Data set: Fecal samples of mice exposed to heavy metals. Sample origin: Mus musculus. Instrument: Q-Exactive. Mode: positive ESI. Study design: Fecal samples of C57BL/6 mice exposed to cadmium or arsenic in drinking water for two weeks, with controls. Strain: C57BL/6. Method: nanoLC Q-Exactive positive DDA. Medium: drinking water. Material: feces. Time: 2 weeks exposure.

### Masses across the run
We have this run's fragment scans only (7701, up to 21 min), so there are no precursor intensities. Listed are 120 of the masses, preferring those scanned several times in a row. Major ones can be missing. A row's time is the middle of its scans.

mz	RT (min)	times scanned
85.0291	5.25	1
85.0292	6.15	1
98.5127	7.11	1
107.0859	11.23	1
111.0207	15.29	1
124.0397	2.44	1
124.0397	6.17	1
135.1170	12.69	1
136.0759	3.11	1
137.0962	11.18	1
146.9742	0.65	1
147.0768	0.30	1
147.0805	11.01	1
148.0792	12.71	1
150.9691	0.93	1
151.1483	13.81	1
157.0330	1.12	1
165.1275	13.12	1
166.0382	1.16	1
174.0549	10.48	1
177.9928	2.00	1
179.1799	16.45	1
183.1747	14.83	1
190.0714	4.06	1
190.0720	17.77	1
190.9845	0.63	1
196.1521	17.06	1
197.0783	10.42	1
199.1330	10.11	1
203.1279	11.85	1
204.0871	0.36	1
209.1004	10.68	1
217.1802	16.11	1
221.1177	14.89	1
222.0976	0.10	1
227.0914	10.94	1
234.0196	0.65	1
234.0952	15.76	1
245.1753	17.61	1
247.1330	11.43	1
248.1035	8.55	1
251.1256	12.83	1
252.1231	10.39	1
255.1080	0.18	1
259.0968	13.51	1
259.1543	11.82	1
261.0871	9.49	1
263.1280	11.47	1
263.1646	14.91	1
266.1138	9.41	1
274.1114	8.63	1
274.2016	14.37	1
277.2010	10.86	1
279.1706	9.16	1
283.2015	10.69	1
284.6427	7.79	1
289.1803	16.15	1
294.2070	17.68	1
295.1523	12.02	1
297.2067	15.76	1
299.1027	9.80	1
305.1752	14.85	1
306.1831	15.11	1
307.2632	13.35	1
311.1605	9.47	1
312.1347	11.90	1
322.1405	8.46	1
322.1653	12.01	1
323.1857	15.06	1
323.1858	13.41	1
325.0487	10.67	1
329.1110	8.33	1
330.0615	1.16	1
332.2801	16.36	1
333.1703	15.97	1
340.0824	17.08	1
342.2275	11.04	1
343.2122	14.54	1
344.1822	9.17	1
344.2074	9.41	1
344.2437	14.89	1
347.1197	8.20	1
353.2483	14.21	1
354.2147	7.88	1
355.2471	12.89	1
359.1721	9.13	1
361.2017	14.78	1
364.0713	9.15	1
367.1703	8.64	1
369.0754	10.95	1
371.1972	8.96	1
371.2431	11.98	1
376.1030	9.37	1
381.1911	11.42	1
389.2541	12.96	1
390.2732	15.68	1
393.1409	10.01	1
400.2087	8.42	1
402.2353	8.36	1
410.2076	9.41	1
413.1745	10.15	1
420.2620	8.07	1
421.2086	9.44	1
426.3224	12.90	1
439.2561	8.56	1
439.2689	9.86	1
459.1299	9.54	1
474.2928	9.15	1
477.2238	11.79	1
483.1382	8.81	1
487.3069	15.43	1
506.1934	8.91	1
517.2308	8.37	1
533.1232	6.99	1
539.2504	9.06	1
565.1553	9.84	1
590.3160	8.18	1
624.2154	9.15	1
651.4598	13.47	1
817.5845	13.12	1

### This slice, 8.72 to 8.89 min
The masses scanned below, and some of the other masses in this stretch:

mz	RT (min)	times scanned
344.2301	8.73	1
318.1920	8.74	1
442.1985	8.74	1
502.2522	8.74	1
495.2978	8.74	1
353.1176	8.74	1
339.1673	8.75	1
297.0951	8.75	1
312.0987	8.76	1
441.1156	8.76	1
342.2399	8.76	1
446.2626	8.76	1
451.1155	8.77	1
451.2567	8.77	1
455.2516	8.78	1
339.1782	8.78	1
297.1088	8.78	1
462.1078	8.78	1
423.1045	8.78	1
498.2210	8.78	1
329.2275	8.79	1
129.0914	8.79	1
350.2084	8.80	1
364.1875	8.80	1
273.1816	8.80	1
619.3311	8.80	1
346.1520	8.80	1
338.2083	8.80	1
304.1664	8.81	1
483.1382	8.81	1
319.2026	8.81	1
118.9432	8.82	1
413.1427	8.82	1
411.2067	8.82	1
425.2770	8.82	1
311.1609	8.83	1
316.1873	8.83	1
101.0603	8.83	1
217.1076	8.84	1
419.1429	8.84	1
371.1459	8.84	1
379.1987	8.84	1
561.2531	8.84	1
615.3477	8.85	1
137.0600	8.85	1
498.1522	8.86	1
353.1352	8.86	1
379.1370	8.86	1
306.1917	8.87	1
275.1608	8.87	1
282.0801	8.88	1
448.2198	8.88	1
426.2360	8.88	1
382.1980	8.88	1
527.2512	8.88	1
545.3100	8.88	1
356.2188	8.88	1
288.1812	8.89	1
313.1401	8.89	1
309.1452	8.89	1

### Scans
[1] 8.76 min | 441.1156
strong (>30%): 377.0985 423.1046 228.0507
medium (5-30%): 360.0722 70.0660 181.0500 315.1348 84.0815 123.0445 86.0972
Ranked ion formulas (unconfirmed): C18H21N2O11+, score 0.74. If right, neutral C18H20N2O11, [M+H]+. If C18H21N2O11+: peaks explained: 423.1046 C18H19N2O10+, 377.0985 C17H17N2O8+, 360.0722 C17H14NO8+, 228.0507 C9H10NO6+, 181.0500 C9H9O4+, 123.0445 C7H7O2+, 86.0972 C5H12N+, 84.0815 C5H10N+, 70.0660 C4H8N+. Losses from the precursor: H2O to 423.1046.

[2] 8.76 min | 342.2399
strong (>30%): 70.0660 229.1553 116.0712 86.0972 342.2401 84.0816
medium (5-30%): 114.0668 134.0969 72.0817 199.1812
Likely formula C17H31N3O4 ([M+H]+, ion C17H32N3O4+). Likely class: Carboxylic acids and derivatives.
Structure candidates for C17H31N3O4 [M+H]+, most likely first:
- 0.13 diprotin A, CCC(C)C(N)C(=O)N1CCCC1C(=O)NC(C(=O)O)C(C)CC
- 0.05 Ile-Leu-Pro, CCC(C)C(N)C(=O)NC(CC(C)C)C(=O)N1CCCC1C(=O)O
- 0.04 Ile-Ile-Pro, CCC(C)C(N)C(=O)NC(C(=O)N1CCCC1C(=O)O)C(C)CC
- 0.78 other
Peak assignments:
- 70.0660: C4H8N+
- 72.0817: C4H10N+
- 84.0816: C5H10N+
- 86.0972: C5H12N+
- 114.0668: C4H8N3O+
- 116.0712: C5H10NO2+
- 134.0969: C9H12N+
- 199.1812: C11H23N2O+ (loss of C6H9NO3)
- 229.1553: C11H21N2O3+ (loss of C6H11NO)
- 342.2401: C17H32N3O4+ precursor

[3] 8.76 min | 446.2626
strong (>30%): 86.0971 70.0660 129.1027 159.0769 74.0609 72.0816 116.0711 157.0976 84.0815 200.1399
Small ions: 159.0769 C6H11N2O3+, 116.0711 C5H10NO2+, 86.0971 C5H12N+, 84.0815 C5H10N+, 74.0609 C3H8NO+, 72.0816 C4H10N+, 70.0660 C4H8N+.

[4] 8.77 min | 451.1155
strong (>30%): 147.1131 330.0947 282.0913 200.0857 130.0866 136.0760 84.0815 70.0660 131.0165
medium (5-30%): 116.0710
Ion formula probably C16H27N4O5S3+.
Peak assignments:
- 70.0660: C4H8N+
- 84.0815: C5H10N+
- 116.0710: C5H10NO2+
- 130.0866: C6H12NO2+
- 131.0165: C5H7O2S+
- 136.0760: C8H10NO+
- 147.1131: C6H15N2O2+
- 200.0857: C8H14N3OS+
- 282.0913: C12H16N3O3S+ (loss of C4H11NO2S2)
- 330.0947: C13H20N3O3S2+ (loss of C3H7NO2S)

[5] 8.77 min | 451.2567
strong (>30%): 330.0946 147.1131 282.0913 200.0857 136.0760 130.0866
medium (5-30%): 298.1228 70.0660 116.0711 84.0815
Small ions: 147.1131 C6H15N2O2+, 116.0711 C5H10NO2+, 84.0815 C5H10N+, 70.0660 C4H8N+.

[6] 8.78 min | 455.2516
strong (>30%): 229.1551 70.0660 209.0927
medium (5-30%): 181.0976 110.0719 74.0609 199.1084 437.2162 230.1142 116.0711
Likely formula C21H34N4O7 ([M+H]+, ion C21H35N4O7+). Likely class: Polypeptides.
Peak assignments:
- 70.0660: C4H8N+
- 74.0609: C3H8NO+
- 110.0719: C5H8N3+
- 116.0711: C5H10NO2+
- 181.0976: C9H13N2O2+
- 199.1084: C9H15N2O3+
- 209.0927: C10H13N2O3+
- 229.1551: C11H21N2O3+
- 230.1142: C9H16N3O4+
- 437.2162: C21H31N3O7+•

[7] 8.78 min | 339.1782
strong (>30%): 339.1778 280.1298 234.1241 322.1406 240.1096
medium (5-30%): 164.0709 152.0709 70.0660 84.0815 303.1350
Small ions: 84.0815 C5H10N+, 70.0660 C4H8N+.

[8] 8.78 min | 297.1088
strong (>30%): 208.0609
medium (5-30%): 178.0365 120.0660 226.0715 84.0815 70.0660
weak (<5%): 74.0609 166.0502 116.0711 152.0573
Likely formula C13H16N2O6 ([M+H]+, ion C13H17N2O6+).
Peak assignments:
- 70.0660: C4H8N+
- 74.0609: C3H8NO+
- 84.0815: C5H10N+
- 120.0660: C4H10NO3+ (loss of C9H7NO3)
- 166.0502: C8H8NO3+ (loss of C5H9NO3)
- 178.0365: C5H8NO6+ (loss of C8H9N)
- 208.0609: C10H10NO4+ (loss of C3H7NO2)
- 226.0715: C10H12NO5+ (loss of C3H5NO)

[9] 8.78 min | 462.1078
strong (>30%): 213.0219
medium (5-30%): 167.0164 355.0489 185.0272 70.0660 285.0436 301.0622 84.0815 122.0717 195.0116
Ranked ion formulas (unconfirmed): C17H14F2N9O5+, score 0.63; C18H24NO11S+, score 0.24; C19H20N5O7S+, score 0.12. If right, neutral C17H13F2N9O5, [M+H]+. If C17H14F2N9O5+: peaks explained: 122.0717 C6H8N3+, 84.0815 C5H10N+, 70.0660 C4H8N+.

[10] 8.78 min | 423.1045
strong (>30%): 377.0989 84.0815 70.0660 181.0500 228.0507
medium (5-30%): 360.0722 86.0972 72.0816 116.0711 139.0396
Ranked ion formulas (unconfirmed): C18H19N2O10+, score 0.80; C19H23N2O5S2+, score 0.19. If right, neutral C18H18N2O10, [M+H]+. If C18H19N2O10+: assigned ions: 377.0989 C17H17N2O8+, 360.0722 C17H14NO8+, 228.0507 C9H10NO6+, 181.0500 C9H9O4+, 139.0396 C7H7O3+, 116.0711 C5H10NO2+, 86.0972 C5H12N+, 84.0815 C5H10N+, 72.0816 C4H10N+, 70.0660 C4H8N+. Losses from the precursor: CH2O2 to 377.0989.

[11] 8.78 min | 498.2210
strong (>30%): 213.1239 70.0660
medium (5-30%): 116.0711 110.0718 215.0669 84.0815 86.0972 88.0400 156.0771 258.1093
Likely formula C21H31N5O9 ([M+H]+, ion C21H32N5O9+). Likely class: Polypeptides.
Structure candidates for C21H31N5O9 [M+H]+, most likely first:
- 0.11 CC(=O)NCC(=O)NC(CC(=O)O)C(=O)NC(C)C(=O)N1CCCC1C(=O)N1CCCC1C(=O)O (in silico)
- 0.89 other
Peak assignments:
- 70.0660: C4H8N+
- 84.0815: C5H10N+
- 86.0972: C5H12N+
- 88.0400: C3H6NO2+
- 110.0718: C5H8N3+
- 116.0711: C5H10NO2+
- 156.0771: C6H10N3O2+
- 213.1239: C10H17N2O3+
- 215.0669: C8H11N2O5+
- 258.1093: C10H16N3O5+

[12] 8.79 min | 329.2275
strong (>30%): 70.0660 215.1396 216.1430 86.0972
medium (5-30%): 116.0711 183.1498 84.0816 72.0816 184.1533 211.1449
Small ions: 116.0711 C5H10NO2+, 86.0972 C5H12N+, 84.0816 C5H10N+, 72.0816 C4H10N+, 70.0660 C4H8N+.

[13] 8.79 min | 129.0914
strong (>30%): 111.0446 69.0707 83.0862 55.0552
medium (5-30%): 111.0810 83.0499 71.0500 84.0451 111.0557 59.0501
Losses from the precursor: H2O to 111.0810, CH2O2 to 83.0862, C2H6O to 83.0499, C2H4O2 to 69.0707. Small ions: 111.0810 C7H11O+, 84.0451 C4H6NO+, 83.0862 C6H11+, 83.0499 C5H7O+, 71.0500 C4H7O+, 69.0707 C5H9+, 59.0501 C3H7O+, 55.0552 C4H7+.

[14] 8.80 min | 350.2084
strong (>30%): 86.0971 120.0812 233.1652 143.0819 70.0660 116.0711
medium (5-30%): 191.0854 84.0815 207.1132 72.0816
[M+H]+ of C18H27N3O4; a weak lead is Leu-Ala-Phe, CC(C)CC(N)C(=O)NC(C)C(=O)NC(Cc1ccccc1)C(=O)O or something close to it.
Peak assignments:
- 70.0660: C4H8N+
- 72.0816: C4H10N+
- 84.0815: C5H10N+
- 86.0971: C5H12N+
- 116.0711: C5H10NO2+
- 120.0812: C8H10N+
- 143.0819: C6H11N2O2+
- 207.1132: C11H15N2O2+ (loss of C7H13NO2)
- 233.1652: C14H21N2O+ (loss of C4H7NO3)

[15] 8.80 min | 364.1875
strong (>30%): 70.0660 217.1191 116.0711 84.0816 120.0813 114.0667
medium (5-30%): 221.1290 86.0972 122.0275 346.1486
[M+H]+ of C18H25N3O5; a weak lead is Thr-Phe-Pro, CC(O)C(N)C(=O)NC(Cc1ccccc1)C(=O)N1CCCC1C(=O)O or something close to it.
Structure candidates for C18H25N3O5 [M+H]+, most likely first:
- 0.41 Thr-Phe-Pro, CC(O)C(N)C(=O)NC(Cc1ccccc1)C(=O)N1CCCC1C(=O)O
- 0.04 Pro-Thr-Phe, CC(O)C(NC(=O)C1CCCN1)C(=O)NC(Cc1ccccc1)C(=O)O
- 0.03 Phe-Thr-Pro, CC(O)C(NC(=O)C(N)Cc1ccccc1)C(=O)N1CCCC1C(=O)O
- 0.52 other
Peak assignments:
- 70.0660: C4H8N+
- 84.0816: C5H10N+
- 86.0972: C5H12N+
- 114.0667: C4H8N3O+
- 116.0711: C5H10NO2+
- 120.0813: C8H10N+
- 217.1191: C9H17N2O4+ (loss of C9H9NO)
- 221.1290: C12H17N2O2+ (loss of C6H9NO3)

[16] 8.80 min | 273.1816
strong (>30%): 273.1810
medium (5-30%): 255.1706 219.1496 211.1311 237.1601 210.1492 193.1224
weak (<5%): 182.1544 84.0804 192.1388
Likely formula C13H24N2O4 ([M+H]+, ion C13H25N2O4+).
Peak assignments:
- 84.0804: C5H10N+ (loss of C8H15NO4)
- 182.1544: C11H20NO+ (loss of C2H5NO3)
- 192.1388: C12H18NO+
- 193.1224: C12H17O2+
- 210.1492: C12H20NO2+ (loss of CH5NO2)
- 219.1496: C13H19N2O+ (loss of 3 H2O)
- 237.1601: C13H21N2O2+ (loss of 2 H2O)
- 255.1706: C13H23N2O3+ (loss of H2O)
- 273.1810: C13H25N2O4+ precursor

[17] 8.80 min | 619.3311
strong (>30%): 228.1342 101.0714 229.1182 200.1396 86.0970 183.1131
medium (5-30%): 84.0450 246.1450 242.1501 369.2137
Small ions: 101.0714 C4H9N2O+, 86.0970 C5H12N+, 84.0450 C4H6NO+.

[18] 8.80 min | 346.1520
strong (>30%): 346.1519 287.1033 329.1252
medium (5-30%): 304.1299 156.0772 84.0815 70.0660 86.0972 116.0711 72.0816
Ion formula probably C16H20N5O4+.
Peak assignments:
- 70.0660: C4H8N+
- 72.0816: C4H10N+
- 84.0815: C5H10N+
- 86.0972: C5H12N+
- 116.0711: C5H10NO2+
- 156.0772: C6H10N3O2+ (loss of C10H10N2O2)
- 287.1033: C15H15N2O4+ (loss of CH5N3)
- 304.1299: C15H18N3O4+ (loss of CH2N2)
- 329.1252: C16H17N4O4+ (loss of NH3)
- 346.1519: C16H20N5O4+ precursor

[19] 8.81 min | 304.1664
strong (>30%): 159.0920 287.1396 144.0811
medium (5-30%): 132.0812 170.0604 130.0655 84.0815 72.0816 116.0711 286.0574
[M+H]+ of C16H21N3O3; probably tryptophylvaline, CC(C)C(NC(=O)C(N)Cc1c[nH]c2ccccc12)C(=O)O or a near isomer. Likely class: Carboxylic acids and derivatives.
Peak assignments:
- 72.0816: C4H10N+
- 84.0815: C5H10N+
- 116.0711: C5H10NO2+ (loss of C11H12N2O)
- 130.0655: C9H8N+ (loss of C7H14N2O3)
- 132.0812: C9H10N+ (loss of C7H12N2O3)
- 144.0811: C10H10N+ (loss of C6H12N2O3)
- 159.0920: C10H11N2+ (loss of C6H11NO3)
- 170.0604: C11H8NO+ (loss of C5H14N2O2)
- 287.1396: C16H19N2O3+ (loss of NH3)

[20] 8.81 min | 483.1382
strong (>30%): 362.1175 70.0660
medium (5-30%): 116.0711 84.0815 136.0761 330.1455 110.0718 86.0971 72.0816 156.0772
Likely formula C20H26N4O6S2 ([M+H]+, ion C20H27N4O6S2+).
Peak assignments:
- 70.0660: C4H8N+
- 72.0816: C4H10N+
- 84.0815: C5H10N+
- 86.0971: C5H12N+
- 110.0718: C5H8N3+
- 116.0711: C5H10NO2+
- 136.0761: C8H10NO+
- 156.0772: C6H10N3O2+
- 330.1455: C17H20N3O4+ (loss of C3H7NO2S2)
- 362.1175: C17H20N3O4S+ (loss of C3H7NO2S)

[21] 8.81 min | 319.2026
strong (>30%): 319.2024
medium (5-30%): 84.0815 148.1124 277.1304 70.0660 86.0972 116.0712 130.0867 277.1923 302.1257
Ion formula probably C18H27N2O3+. A better scan would help confirm this.
Peak assignments:
- 70.0660: C4H8N+
- 84.0815: C5H10N+
- 86.0972: C5H12N+
- 116.0712: C5H10NO2+
- 130.0867: C6H12NO2+ (loss of C12H15NO)
- 148.1124: C10H14N+ (loss of C8H13NO3)
- 277.1923: C16H25N2O2+ (loss of C2H2O)
- 319.2024: C18H27N2O3+ precursor

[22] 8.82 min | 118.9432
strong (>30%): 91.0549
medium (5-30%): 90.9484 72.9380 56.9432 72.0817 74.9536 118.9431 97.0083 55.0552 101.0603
Likely iron adduct ion: FeCH3O3+.

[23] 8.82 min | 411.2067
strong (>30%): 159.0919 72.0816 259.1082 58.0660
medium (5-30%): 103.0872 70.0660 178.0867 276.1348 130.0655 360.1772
Ranked ion formulas (unconfirmed): C19H31N4O4S+, score 0.15. Small ions: 159.0919 C10H11N2+, 130.0655 C9H8N+, 103.0872 C4H11N2O+, 72.0816 C4H10N+, 70.0660 C4H8N+, 58.0660 C3H8N+.

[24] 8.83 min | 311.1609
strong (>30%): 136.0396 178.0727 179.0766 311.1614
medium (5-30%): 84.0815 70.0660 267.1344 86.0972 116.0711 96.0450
Ion formula probably C15H23N2O5+. This spectrum alone may not be enough to confirm it.
Peak assignments:
- 70.0660: C4H8N+
- 84.0815: C5H10N+
- 86.0972: C5H12N+
- 96.0450: C5H6NO+
- 116.0711: C5H10NO2+ (loss of C10H13NO3)
- 136.0396: C7H6NO2+ (loss of C8H17NO3)
- 178.0727: C6H12NO5+ (loss of C9H11N)
- 267.1344: C13H19N2O4+ (loss of C2H4O)
- 311.1614: C15H23N2O5+ precursor

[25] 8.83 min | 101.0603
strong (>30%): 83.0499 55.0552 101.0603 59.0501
Likely formula C5H8O2 ([M+H]+, ion C5H9O2+). Likely class: Lactones.
Structure candidates for C5H8O2 [M+H]+, most likely first:
- 0.24 5-valerolactone, O=C1CCCCO1
- 0.09 pent-2-enoic acid, CCC=CC(=O)O
- 0.05 4-ethyloxetan-2-one, CCC1CC(=O)O1
- 0.62 other
Peak assignments:
- 55.0552: C4H7+ (loss of CH2O2)
- 59.0501: C3H7O+ (loss of C2H2O)
- 83.0499: C5H7O+ (loss of H2O)
- 101.0603: C5H9O2+ precursor

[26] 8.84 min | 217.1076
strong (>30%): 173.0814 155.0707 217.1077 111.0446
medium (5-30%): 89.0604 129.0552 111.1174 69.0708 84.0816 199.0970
Best formula C10H16O5 as [M+H]+; not identified further.
Peak assignments:
- 69.0708: C5H9+ (loss of C5H8O5)
- 89.0604: C4H9O2+ (loss of C6H8O3)
- 111.0446: C6H7O2+ (loss of C4H10O3)
- 111.1174: C8H15+ (loss of C2H2O5)
- 129.0552: C6H9O3+ (loss of C4H8O2)
- 155.0707: C8H11O3+ (loss of C2H6O2)
- 173.0814: C8H13O4+ (loss of C2H4O)
- 199.0970: C10H15O4+ (loss of H2O)
- 217.1077: C10H17O5+ precursor

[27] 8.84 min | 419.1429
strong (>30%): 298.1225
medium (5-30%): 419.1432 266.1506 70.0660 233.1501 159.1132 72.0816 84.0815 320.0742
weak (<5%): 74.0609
Ranked ion formulas (unconfirmed): C16H27N4O5S2+, score 0.19. Small ions: 84.0815 C5H10N+, 72.0816 C4H10N+, 70.0660 C4H8N+.

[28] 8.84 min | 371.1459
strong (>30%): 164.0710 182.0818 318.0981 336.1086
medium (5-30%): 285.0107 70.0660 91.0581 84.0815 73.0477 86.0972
Ion formula probably C16H23N2O8+. Another ion of the same compound would help confirm this.
Peak assignments:
- 70.0660: C4H8N+
- 84.0815: C5H10N+
- 86.0972: C5H12N+
- 164.0710: C9H10NO2+
- 182.0818: C9H12NO3+ (loss of C7H11NO5)
- 318.0981: C16H16NO6+ (loss of 2 H2O + NH3)
- 336.1086: C16H18NO7+ (loss of H2O + NH3)

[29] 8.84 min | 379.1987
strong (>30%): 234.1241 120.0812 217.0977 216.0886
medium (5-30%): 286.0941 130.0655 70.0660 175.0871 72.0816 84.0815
[M+H]+ of C18H26N4O5; probably Asn-Phe-Val, CC(C)C(NC(=O)C(Cc1ccccc1)NC(=O)C(N)CC(N)=O)C(=O)O or a near isomer. Likely class: Polypeptides.
Peak assignments:
- 70.0660: C4H8N+
- 72.0816: C4H10N+
- 84.0815: C5H10N+
- 120.0812: C8H10N+
- 130.0655: C9H8N+
- 175.0871: C10H11N2O+
- 216.0886: C9H14NO5+ (loss of C9H13N3)
- 217.0977: C12H13N2O2+ (loss of C6H14N2O3)
- 234.1241: C12H16N3O2+ (loss of C6H11NO3)

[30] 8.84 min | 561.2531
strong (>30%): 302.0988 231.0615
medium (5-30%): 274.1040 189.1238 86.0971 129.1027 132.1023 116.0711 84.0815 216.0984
Small ions: 116.0711 C5H10NO2+, 86.0971 C5H12N+, 84.0815 C5H10N+.

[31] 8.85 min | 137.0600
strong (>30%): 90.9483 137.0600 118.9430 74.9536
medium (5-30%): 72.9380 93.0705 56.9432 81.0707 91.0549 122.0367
Likely inorganic or metal-containing ion.

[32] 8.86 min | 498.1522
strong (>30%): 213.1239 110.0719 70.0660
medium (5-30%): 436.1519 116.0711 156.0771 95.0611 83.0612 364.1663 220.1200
Small ions: 156.0771 C6H10N3O2+, 116.0711 C5H10NO2+, 95.0611 C5H7N2+, 83.0612 C4H7N2+, 70.0660 C4H8N+.

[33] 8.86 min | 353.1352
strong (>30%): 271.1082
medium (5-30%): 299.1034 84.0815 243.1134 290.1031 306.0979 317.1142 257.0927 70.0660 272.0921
Composition C16H21N2O7+; not identified further.
Peak assignments:
- 70.0660: C4H8N+
- 84.0815: C5H10N+
- 243.1134: C14H15N2O2+ (loss of C2H6O5)
- 257.0927: C14H13N2O3+
- 271.1082: C15H15N2O3+
- 272.0921: C15H14NO4+
- 290.1031: C15H16NO5+ (loss of CH5NO2)
- 299.1034: C16H15N2O4+ (loss of 3 H2O)
- 306.0979: C15H16NO6+ (loss of CH5NO)
- 317.1142: C16H17N2O5+ (loss of 2 H2O)

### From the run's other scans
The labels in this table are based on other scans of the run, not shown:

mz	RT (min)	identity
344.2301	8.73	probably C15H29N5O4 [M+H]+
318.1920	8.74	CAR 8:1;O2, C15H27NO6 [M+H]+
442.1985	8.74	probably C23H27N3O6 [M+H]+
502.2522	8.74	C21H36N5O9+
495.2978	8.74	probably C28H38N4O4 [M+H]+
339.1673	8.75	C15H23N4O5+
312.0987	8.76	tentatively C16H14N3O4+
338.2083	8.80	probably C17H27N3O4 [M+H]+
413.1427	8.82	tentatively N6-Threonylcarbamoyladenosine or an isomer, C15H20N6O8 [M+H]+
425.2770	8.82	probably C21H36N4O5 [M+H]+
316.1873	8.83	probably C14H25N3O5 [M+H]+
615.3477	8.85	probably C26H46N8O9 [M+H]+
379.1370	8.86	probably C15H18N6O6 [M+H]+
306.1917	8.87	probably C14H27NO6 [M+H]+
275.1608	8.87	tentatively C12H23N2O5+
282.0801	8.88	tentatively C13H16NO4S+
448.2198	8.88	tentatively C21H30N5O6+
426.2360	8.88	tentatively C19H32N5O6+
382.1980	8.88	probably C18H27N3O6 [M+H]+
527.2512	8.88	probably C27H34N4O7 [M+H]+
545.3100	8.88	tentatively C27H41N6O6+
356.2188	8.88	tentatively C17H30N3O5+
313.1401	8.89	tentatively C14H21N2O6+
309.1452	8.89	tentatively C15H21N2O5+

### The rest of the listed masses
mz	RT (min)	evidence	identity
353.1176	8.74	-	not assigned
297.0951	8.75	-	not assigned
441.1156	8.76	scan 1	not assigned
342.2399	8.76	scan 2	probably C17H31N3O4 [M+H]+
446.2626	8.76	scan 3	not assigned
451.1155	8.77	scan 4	tentatively C16H27N4O5S3+
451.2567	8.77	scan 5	not assigned
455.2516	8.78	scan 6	probably C21H34N4O7 [M+H]+
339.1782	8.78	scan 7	not assigned
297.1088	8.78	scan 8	probably C13H16N2O6 [M+H]+
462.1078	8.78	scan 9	not assigned
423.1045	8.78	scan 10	not assigned
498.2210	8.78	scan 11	probably C21H31N5O9 [M+H]+
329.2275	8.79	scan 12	not assigned
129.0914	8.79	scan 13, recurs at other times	not assigned (perhaps background, or a peak's tail)
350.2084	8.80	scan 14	tentatively Leu-Ala-Phe or an isomer, C18H27N3O4 [M+H]+
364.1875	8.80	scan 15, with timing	tentatively Thr-Phe-Pro or an isomer, C18H25N3O5 [M+H]+, though it may just be [M+H-H2O]+ of the molecule that gives 382.1980 (C18H27N3O6)
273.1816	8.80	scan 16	probably C13H24N2O4 [M+H]+
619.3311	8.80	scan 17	not assigned
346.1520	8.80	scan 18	tentatively C16H20N5O4+
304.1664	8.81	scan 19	likely tryptophylvaline or an isomer, C16H21N3O3 [M+H]+
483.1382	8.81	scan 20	probably C20H26N4O6S2 [M+H]+
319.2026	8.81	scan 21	tentatively C18H27N2O3+
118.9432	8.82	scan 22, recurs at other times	probably an iron adduct ion (perhaps background, or a peak's tail)
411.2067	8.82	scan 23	not assigned
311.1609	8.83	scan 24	tentatively C15H23N2O5+
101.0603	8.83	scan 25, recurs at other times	probably C5H8O2 [M+H]+ (perhaps background, or a peak's tail)
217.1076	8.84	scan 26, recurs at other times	probably C10H16O5 [M+H]+ (perhaps background, or a peak's tail)
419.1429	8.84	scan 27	not assigned
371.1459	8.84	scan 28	tentatively C16H23N2O8+
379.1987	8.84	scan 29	likely Asn-Phe-Val or an isomer, C18H26N4O5 [M+H]+
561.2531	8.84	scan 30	not assigned
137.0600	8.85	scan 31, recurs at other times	probably an inorganic or metal-containing ion (perhaps background, or a peak's tail)
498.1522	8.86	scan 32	not assigned
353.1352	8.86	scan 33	C16H21N2O7+
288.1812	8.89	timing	probably [M+H-H2O]+ of the molecule that gives 306.1917 (C14H27NO6)

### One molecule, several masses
- At 8.87 min, 2 masses probably come from one molecule, C14H27NO6: 306.1917 [M+H]+ and 288.1812 [M+H-H2O]+.